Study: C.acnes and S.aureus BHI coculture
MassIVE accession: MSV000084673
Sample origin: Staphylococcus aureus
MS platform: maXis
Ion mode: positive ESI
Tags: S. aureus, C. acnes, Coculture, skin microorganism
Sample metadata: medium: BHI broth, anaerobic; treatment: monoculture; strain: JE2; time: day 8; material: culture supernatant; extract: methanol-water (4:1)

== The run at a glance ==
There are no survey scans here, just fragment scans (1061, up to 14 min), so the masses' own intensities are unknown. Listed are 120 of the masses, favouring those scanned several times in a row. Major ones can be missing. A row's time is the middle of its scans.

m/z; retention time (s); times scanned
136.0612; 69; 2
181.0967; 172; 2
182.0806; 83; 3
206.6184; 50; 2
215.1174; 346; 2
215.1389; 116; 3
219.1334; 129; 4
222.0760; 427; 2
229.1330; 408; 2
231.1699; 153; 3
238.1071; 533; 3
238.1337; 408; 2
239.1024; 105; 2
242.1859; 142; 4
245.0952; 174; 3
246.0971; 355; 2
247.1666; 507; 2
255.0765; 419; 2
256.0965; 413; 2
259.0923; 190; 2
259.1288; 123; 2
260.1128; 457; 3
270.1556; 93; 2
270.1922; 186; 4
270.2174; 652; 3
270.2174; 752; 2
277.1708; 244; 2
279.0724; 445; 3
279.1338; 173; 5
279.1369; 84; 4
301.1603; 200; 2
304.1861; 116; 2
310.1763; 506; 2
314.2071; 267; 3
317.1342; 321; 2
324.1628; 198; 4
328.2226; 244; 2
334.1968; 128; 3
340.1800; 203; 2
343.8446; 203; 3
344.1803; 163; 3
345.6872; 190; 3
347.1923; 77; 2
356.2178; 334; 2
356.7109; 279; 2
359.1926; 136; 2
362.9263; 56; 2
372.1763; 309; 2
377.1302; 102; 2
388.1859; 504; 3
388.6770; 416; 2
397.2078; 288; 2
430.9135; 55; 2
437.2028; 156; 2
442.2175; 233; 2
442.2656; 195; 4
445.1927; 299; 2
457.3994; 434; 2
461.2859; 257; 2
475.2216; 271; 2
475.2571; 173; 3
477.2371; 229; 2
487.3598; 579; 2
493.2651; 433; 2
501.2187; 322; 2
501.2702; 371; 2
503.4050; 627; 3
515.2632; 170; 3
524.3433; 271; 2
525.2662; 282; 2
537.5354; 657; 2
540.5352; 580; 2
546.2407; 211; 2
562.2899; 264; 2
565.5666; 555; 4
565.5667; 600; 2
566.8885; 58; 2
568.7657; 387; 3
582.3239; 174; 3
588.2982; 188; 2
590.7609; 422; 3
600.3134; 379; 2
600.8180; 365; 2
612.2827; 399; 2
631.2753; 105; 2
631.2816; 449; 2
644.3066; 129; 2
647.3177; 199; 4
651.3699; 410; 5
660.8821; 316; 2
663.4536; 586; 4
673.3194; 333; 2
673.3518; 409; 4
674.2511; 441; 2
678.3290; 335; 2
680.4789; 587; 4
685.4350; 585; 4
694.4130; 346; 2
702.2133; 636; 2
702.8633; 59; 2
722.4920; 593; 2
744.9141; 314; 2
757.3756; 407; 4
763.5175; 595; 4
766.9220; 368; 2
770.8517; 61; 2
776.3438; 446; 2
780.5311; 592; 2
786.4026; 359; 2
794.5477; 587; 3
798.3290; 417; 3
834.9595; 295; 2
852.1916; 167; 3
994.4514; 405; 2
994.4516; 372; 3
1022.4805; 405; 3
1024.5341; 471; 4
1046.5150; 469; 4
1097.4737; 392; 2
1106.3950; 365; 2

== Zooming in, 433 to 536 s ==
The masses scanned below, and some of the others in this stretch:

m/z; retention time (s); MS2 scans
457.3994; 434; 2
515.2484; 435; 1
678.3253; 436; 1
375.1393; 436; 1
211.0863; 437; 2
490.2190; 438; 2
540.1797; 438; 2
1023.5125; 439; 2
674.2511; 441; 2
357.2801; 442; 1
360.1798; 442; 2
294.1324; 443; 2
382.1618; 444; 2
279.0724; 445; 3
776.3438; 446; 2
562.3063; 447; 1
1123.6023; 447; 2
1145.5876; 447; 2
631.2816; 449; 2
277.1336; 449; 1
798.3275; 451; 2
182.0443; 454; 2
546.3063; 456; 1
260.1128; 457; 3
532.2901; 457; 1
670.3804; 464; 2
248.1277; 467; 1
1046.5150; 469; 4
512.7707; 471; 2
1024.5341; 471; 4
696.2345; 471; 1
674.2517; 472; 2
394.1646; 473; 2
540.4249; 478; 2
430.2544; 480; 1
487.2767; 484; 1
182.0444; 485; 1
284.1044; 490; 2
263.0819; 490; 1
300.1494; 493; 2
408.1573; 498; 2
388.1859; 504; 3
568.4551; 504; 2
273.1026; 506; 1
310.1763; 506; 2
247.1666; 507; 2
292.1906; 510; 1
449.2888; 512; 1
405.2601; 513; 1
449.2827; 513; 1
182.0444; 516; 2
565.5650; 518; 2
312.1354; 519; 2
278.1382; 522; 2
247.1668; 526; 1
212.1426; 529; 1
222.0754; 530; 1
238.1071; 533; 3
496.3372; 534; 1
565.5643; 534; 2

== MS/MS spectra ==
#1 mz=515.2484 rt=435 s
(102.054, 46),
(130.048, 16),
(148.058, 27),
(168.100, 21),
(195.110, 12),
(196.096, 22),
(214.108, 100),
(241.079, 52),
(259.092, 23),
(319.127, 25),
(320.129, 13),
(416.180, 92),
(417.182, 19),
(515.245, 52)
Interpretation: Best ion formula, uncertain: C24H36N4NaO7+. Another ion of the same compound would help confirm this.
Annotated peaks: 102.054 C4H8NO2+ | 168.100 C9H14NO2+ | 195.110 C8H16N2NaO2+ | 196.096 C10H14NO3+ | 214.108 C11H15N2NaO+• | 241.079 C8H14N2NaO5+ | 319.127 C16H19N2O5+ | 416.180 C21H26N3O6+ | 515.245 C24H36N4NaO7+ precursor

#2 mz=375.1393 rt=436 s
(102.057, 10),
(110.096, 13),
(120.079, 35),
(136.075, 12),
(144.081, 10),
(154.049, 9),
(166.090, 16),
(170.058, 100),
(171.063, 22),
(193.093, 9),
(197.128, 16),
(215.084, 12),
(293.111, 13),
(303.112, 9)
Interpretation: Small ions: 154.049 C7H8NO3+, 144.081 C10H10N+, 110.096 C7H12N+.

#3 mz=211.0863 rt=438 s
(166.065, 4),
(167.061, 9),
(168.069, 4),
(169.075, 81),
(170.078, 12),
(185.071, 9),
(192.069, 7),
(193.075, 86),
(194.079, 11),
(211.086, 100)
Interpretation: [M+H]+ of 1-acetyl beta carboline (C13H10N2O); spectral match. CC(=O)c1nccc2c1[nH]c1ccccc12. Class: Harmala alkaloids.
Annotated peaks: 166.065 C12H8N+ (loss of CH3NO) | 169.075 C11H9N2+ (loss of C2H2O) | 185.071 C11H9N2O+ (loss of C2H2) | 193.075 C13H9N2+ (loss of H2O) | 211.086 C13H11N2O+ precursor

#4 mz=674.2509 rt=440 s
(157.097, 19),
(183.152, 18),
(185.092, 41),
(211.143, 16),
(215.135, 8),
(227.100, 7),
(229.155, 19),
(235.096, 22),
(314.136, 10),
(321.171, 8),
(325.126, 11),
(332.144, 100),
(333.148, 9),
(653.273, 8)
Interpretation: Small ions: 157.097 C7H13N2O2+.

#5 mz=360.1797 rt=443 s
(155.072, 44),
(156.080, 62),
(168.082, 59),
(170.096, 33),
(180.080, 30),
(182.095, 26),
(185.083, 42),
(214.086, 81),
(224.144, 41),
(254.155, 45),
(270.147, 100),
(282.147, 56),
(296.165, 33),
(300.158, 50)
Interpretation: Likely formula C20H25NO5 ([M+H]+, ion C20H26NO5+).
Annotated peaks: 155.072 C11H9N+• | 156.080 C11H10N+ | 170.096 C12H12N+ | 180.080 C13H10N+ | 182.095 C13H12N+ | 185.083 C12H11NO+• | 214.086 C13H12NO2+ | 270.147 C17H20NO2+ (loss of C3H6O3) | 282.147 C18H20NO2+ (loss of C2H6O3) | 300.158 C18H22NO3+ (loss of C2H4O2)

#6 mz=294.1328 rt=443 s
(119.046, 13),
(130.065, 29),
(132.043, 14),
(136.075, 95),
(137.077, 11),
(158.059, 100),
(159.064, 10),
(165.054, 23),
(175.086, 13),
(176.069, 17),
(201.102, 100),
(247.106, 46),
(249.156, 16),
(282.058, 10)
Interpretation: The ion is C15H20NO5+.
Annotated peaks: 130.065 C9H8N+ | 132.043 C8H6NO+ | 136.075 C8H10NO+ | 158.059 C10H8NO+ | 165.054 C9H9O3+ | 176.069 C10H10NO2+

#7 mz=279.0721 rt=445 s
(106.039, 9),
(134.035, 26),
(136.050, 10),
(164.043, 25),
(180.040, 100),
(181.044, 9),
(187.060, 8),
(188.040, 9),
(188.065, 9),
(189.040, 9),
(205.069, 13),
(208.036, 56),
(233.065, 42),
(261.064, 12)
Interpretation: Best ion formula, uncertain: C11H11N4O5+.
Annotated peaks: 106.039 C5H4N3+ | 134.035 C6H4N3O+ | 136.050 C6H6N3O+ | 180.040 C7H6N3O3+ (loss of C4H5NO2) | 189.040 C8H5N4O2+ (loss of C3H6O3) | 233.065 C10H9N4O3+ (loss of CH2O2)
Chance of each structure for C11H10N4O5 [M+H]+: CC(NC(=O)c1ccc2[nH]c(=O)c(=O)[nH]c2n1)C(=O)O (in silico): 0.15 | none of these: 0.85

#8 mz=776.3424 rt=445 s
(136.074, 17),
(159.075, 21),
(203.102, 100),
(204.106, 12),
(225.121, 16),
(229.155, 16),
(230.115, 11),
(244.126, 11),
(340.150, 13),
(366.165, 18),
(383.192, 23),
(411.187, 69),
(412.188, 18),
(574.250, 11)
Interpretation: Likely formula C35H49N7O13 ([M+H]+, ion C35H50N7O13+). Likely class: Polypeptides.
Annotated peaks: 136.074 C6H8N4+• | 203.102 C8H15N2O4+ | 225.121 C9H15N5O2+• | 229.155 C14H19N3+• | 230.115 C10H12N7+ | 244.126 C8H16N6O3+•
Chance of each structure for C35H49N7O13 [M+H]+: CC(C)CC(NC(=O)C1CCC(=O)N1)C(=O)NC(CC(=O)O)C(=O)NC(C)C(=O)NC(Cc1ccc(O)cc1)C(=O)N1CCCC1C(=O)NC(CO)C(=O)O (in silico): 0.10 | none of these: 0.90

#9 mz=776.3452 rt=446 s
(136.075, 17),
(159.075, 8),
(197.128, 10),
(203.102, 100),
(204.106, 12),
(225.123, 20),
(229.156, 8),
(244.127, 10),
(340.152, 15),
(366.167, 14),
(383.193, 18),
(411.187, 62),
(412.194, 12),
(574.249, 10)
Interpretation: Likely formula C35H49N7O13 ([M+H]+, ion C35H50N7O13+). Likely class: Polypeptides.
Annotated peaks: 136.075 C8H10NO+ | 159.075 C6H11N2O3+ | 197.128 C10H17N2O2+ | 225.123 C11H17N2O3+ | 244.127 C10H18N3O4+ | 340.152 C20H22NO4+ | 412.194 C20H30NO8+
Chance of each structure for C35H49N7O13 [M+H]+: CC(C)CC(NC(=O)C1CCC(=O)N1)C(=O)NC(CC(=O)O)C(=O)NC(C)C(=O)NC(Cc1ccc(O)cc1)C(=O)N1CCCC1C(=O)NC(CO)C(=O)O (in silico): 0.10 | none of these: 0.90

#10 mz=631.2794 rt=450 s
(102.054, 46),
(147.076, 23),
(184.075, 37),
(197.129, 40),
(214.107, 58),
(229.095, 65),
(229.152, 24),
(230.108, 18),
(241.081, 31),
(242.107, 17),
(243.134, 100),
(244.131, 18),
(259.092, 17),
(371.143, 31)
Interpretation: Small ions: 147.076 C5H11N2O3+, 102.054 C4H8NO2+.

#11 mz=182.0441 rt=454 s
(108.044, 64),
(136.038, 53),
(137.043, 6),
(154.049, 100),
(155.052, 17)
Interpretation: Likely formula C8H7NO4 ([M+H]+, ion C8H8NO4+).
Annotated peaks: 108.044 C6H6NO+ (loss of C2H2O3) | 136.038 C7H6NO2+ (loss of CH2O2) | 154.049 C7H8NO3+ (loss of CO)

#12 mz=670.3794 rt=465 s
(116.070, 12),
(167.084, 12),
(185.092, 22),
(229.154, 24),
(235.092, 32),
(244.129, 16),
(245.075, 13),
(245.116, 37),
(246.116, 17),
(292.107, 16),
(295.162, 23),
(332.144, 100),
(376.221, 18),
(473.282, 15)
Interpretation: Likely formula C35H51N5O8 ([M+H]+, ion C35H52N5O8+). A better scan would help confirm this.
Annotated peaks: 116.070 C5H10NO2+ | 167.084 C13H11+ | 185.092 C8H13N2O3+ | 229.154 C11H21N2O3+ | 235.092 C8H15N2O6+ | 244.129 C10H18N3O4+ | 245.075 C9H13N2O6+ | 245.116 C15H17O3+ | 292.107 C17H14N3O2+ | 332.144 C13H22N3O7+ | 376.221 C20H30N3O4+

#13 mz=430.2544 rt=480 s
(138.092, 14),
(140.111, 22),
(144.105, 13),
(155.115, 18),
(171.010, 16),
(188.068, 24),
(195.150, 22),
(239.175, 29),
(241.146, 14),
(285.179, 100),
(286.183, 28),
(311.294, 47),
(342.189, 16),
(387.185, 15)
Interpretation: No annotation.

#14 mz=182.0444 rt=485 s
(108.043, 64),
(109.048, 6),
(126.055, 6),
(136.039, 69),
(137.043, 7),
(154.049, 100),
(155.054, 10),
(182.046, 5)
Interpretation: Likely formula C8H7NO4 ([M+H]+, ion C8H8NO4+).
Annotated peaks: 108.043 C6H6NO+ (loss of C2H2O3) | 126.055 C6H8NO2+ (loss of C2O2) | 136.039 C7H6NO2+ (loss of CH2O2) | 154.049 C7H8NO3+ (loss of CO) | 182.046 C8H8NO4+ precursor

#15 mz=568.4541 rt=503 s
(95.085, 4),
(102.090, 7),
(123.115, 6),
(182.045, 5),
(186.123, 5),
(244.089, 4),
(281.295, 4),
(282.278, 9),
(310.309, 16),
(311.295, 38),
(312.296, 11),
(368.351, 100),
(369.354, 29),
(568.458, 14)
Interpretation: Likely formula C33H61NO6 ([M+H]+, ion C33H62NO6+). A better scan would help confirm this.
Annotated peaks: 95.085 C7H11+ | 102.090 C5H12NO+ | 123.115 C9H15+ | 182.045 C8H8NO4+ | 282.278 C18H36NO+ | 310.309 C20H40NO+ | 368.351 C23H46NO2+ | 568.458 C33H62NO6+ precursor
Chance of each structure for C33H61NO6 [M+H]+: CCCCCCCCCCCCCCCCCC(=O)OCCN1C(C)(C)CC(OC(=O)CCC(=O)O)CC1(C)C (in silico): 0.15 | none of these: 0.85

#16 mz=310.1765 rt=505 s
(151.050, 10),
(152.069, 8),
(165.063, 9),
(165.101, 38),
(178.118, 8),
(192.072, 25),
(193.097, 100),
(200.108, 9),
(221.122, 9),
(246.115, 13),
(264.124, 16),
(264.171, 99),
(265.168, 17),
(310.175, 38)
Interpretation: The ion is C15H24N3O4+. A better scan would help confirm this.

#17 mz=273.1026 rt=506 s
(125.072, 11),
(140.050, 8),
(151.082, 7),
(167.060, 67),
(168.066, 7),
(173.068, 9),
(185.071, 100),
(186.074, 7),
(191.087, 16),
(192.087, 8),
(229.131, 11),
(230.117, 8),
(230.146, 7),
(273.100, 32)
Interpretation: Small ions: 167.060 C11H7N2+.

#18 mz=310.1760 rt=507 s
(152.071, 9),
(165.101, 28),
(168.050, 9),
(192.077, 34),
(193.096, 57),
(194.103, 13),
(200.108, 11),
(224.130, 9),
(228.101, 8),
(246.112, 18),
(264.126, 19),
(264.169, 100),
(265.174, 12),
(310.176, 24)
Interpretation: Likely formula C15H23N3O4 ([M+H]+, ion C15H24N3O4+). Likely class: Carboxylic acids and derivatives.
Annotated peaks: 165.101 C9H13N2O+ | 192.077 C11H12O3+• | 193.096 C10H13N2O2+ | 228.101 C14H14NO2+ | 246.112 C14H16NO3+ | 264.169 C14H22N3O2+ (loss of CH2O2) | 310.176 C15H24N3O4+ precursor

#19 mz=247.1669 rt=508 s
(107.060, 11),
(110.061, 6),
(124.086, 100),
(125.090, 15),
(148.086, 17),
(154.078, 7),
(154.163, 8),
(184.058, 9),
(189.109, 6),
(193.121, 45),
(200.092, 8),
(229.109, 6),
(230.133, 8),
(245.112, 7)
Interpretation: The ion is C12H19N6+. A better scan would help confirm this.
Annotated peaks: 107.060 C6H7N2+ | 124.086 C6H10N3+ | 148.086 C8H10N3+ (loss of C4H9N3)

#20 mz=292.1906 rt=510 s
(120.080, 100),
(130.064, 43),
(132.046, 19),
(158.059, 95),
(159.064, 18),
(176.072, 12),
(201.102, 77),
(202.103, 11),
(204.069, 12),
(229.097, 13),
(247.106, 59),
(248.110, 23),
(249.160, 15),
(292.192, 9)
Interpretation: Likely formula C17H25NO3 ([M+H]+, ion C17H26NO3+).

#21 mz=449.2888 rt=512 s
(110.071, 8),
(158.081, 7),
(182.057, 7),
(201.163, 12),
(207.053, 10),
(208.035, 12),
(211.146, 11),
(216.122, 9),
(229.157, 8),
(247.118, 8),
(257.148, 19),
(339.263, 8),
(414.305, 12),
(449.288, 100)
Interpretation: Unknown.

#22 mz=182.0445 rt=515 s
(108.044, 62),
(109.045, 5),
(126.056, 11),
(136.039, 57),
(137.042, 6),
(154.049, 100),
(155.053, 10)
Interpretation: Likely formula C8H7NO4 ([M+H]+, ion C8H8NO4+).
Annotated peaks: 108.044 C6H6NO+ (loss of C2H2O3) | 136.039 C7H6NO2+ (loss of CH2O2) | 154.049 C7H8NO3+ (loss of CO)

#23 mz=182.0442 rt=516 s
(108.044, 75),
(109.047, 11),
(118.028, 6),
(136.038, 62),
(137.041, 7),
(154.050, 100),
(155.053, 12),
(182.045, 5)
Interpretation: Likely formula C8H7NO4 ([M+H]+, ion C8H8NO4+).
Annotated peaks: 108.044 C6H6NO+ (loss of C2H2O3) | 118.028 C7H4NO+ (loss of CH2O2 + H2O) | 136.038 C7H6NO2+ (loss of CH2O2) | 154.050 C7H8NO3+ (loss of CO) | 182.045 C8H8NO4+ precursor

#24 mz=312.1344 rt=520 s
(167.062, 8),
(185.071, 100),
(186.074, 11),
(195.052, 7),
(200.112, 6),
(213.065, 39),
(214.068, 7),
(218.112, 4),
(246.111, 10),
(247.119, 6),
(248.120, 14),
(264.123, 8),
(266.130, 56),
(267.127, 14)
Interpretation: Likely formula C17H17N3O3 ([M+H]+, ion C17H18N3O3+). A better scan would help confirm this.
Annotated peaks: 185.071 C11H9N2O+ | 213.065 C12H9N2O2+ (loss of C5H9NO) | 246.111 C14H16NO3+ (loss of C3H2N2)
Chance of each structure for C17H17N3O3 [M+H]+: CC(C)C(NC(=O)c1cc2c(cn1)[nH]c1ccccc12)C(=O)O: 0.11 | none of these: 0.89

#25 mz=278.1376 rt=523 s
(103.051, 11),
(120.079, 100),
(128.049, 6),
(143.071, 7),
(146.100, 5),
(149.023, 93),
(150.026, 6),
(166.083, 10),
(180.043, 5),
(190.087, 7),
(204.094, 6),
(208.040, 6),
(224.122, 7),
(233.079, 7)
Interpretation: Likely formula C15H19NO4 ([M+H]+, ion C15H20NO4+). A better scan would help confirm this.
Annotated peaks: 120.079 C8H10N+ | 128.049 C9H6N+ | 149.023 C8H5O3+ | 233.079 C13H13O4+ (loss of C2H7N)

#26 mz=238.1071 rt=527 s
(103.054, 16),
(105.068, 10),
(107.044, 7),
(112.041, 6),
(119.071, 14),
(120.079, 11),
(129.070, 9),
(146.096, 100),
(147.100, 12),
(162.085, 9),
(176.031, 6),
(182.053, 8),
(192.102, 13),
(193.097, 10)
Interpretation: Tentatively 1-carboxyethylphenylalanine, CC(NC(Cc1ccccc1)C(=O)O)C(=O)O or a related isomer (C12H15NO4, [M+H]+). Likely class: Carboxylic acids and derivatives. A better scan would help confirm this.
Annotated peaks: 103.054 C8H7+ | 129.070 C10H9+ | 146.096 C10H12N+ (loss of C2H4O4) | 192.102 C11H14NO2+ (loss of CH2O2)
Chance of each structure for C12H15NO4 [M+H]+: 1-carboxyethylphenylalanine, CC(NC(Cc1ccccc1)C(=O)O)C(=O)O: 0.25 | none of these: 0.75

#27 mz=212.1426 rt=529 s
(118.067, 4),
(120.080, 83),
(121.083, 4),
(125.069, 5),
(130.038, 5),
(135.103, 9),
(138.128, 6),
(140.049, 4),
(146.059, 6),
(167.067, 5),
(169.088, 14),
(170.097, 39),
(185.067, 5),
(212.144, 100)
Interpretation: [M+H]+ of C15H17N; best candidate, uncertain: N-phenyl-4-propan-2-ylaniline, CC(C)c1ccc(Nc2ccccc2)cc1. Likely class: Benzene and substituted derivatives. A better scan would help confirm this.
Annotated peaks: 120.080 C8H10N+ (loss of C7H8) | 135.103 C9H13N+• | 140.049 C10H6N+ (loss of C5H12) | 169.088 C12H11N+• | 212.144 C15H18N+ precursor
Chance of each structure for C15H17N [M+H]+: N-phenyl-4-propan-2-ylaniline, CC(C)c1ccc(Nc2ccccc2)cc1: 0.51 | none of these: 0.49

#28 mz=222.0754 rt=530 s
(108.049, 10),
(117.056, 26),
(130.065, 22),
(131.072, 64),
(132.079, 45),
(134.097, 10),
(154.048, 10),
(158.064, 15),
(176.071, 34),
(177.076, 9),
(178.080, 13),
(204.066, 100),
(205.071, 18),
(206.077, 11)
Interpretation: The ion is C11H12NO4+. A better scan would help confirm this.

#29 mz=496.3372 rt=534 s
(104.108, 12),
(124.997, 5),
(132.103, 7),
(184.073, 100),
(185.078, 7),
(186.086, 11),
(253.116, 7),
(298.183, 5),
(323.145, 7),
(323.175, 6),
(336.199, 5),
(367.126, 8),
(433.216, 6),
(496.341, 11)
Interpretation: Fragments are those of a lysophosphatidylcholine. Mass fits LPC 16:0, C24H50NO7P, as [M+H]+.
Annotated peaks: 104.108 C5H14NO+ | 184.073 C5H15NO4P+ | 496.341 C24H51NO7P+ precursor

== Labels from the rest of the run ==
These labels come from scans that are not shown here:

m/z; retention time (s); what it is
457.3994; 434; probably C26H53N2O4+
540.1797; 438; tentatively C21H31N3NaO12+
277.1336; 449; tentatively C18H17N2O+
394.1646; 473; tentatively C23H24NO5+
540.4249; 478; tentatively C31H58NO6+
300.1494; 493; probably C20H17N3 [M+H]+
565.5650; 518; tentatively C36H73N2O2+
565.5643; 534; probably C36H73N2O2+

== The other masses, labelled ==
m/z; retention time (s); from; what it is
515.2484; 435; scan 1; tentatively C24H36N4NaO7+
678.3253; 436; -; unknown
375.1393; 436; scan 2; unknown
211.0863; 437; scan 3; putatively 1-acetyl beta carboline, C13H10N2O [M+H]+
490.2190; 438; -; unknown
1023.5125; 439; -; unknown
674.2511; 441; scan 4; unknown
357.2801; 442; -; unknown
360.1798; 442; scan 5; probably C20H25NO5 [M+H]+
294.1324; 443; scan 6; C15H20NO5+
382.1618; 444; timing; probably [M+Na]+ of the molecule that gives 360.1798 (C20H25NO5)
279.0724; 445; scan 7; tentatively C11H11N4O5+
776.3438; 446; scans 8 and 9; probably C35H49N7O13 [M+H]+
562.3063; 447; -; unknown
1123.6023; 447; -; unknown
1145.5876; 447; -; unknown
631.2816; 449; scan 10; unknown
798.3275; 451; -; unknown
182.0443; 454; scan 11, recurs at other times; probably C8H7NO4 [M+H]+ (perhaps background, or a peak's tail)
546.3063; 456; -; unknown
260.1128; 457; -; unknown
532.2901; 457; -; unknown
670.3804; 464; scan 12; probably C35H51N5O8 [M+H]+
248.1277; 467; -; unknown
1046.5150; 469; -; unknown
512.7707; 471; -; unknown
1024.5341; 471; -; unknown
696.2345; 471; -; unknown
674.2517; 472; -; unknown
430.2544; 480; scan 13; unknown
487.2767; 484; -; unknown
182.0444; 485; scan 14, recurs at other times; probably C8H7NO4 [M+H]+ (perhaps background, or a peak's tail)
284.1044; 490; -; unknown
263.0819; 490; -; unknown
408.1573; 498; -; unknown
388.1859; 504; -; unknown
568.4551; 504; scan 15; probably C33H61NO6 [M+H]+
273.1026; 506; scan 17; unknown
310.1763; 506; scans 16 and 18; probably C15H23N3O4 [M+H]+
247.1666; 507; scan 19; probably C12H19N6+
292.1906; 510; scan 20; probably C17H25NO3 [M+H]+
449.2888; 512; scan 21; unknown
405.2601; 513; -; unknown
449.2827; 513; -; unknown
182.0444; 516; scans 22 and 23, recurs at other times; probably C8H7NO4 [M+H]+ (perhaps background, or a peak's tail)
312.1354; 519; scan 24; probably C17H17N3O3 [M+H]+
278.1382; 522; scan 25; probably C15H19NO4 [M+H]+
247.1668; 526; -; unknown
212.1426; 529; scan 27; tentatively N-phenyl-4-propan-2-ylaniline, C15H17N [M+H]+, usually a lab contaminant
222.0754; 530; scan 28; probably C11H12NO4+
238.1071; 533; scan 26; tentatively 1-carboxyethylphenylalanine or an isomer, C12H15NO4 [M+H]+
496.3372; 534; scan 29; LPC 16:0, C24H50NO7P [M+H]+

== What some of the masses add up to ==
- At 442 s, 2 masses probably come from one molecule, C20H25NO5: 360.1798 [M+H]+ and 382.1618 [M+Na]+.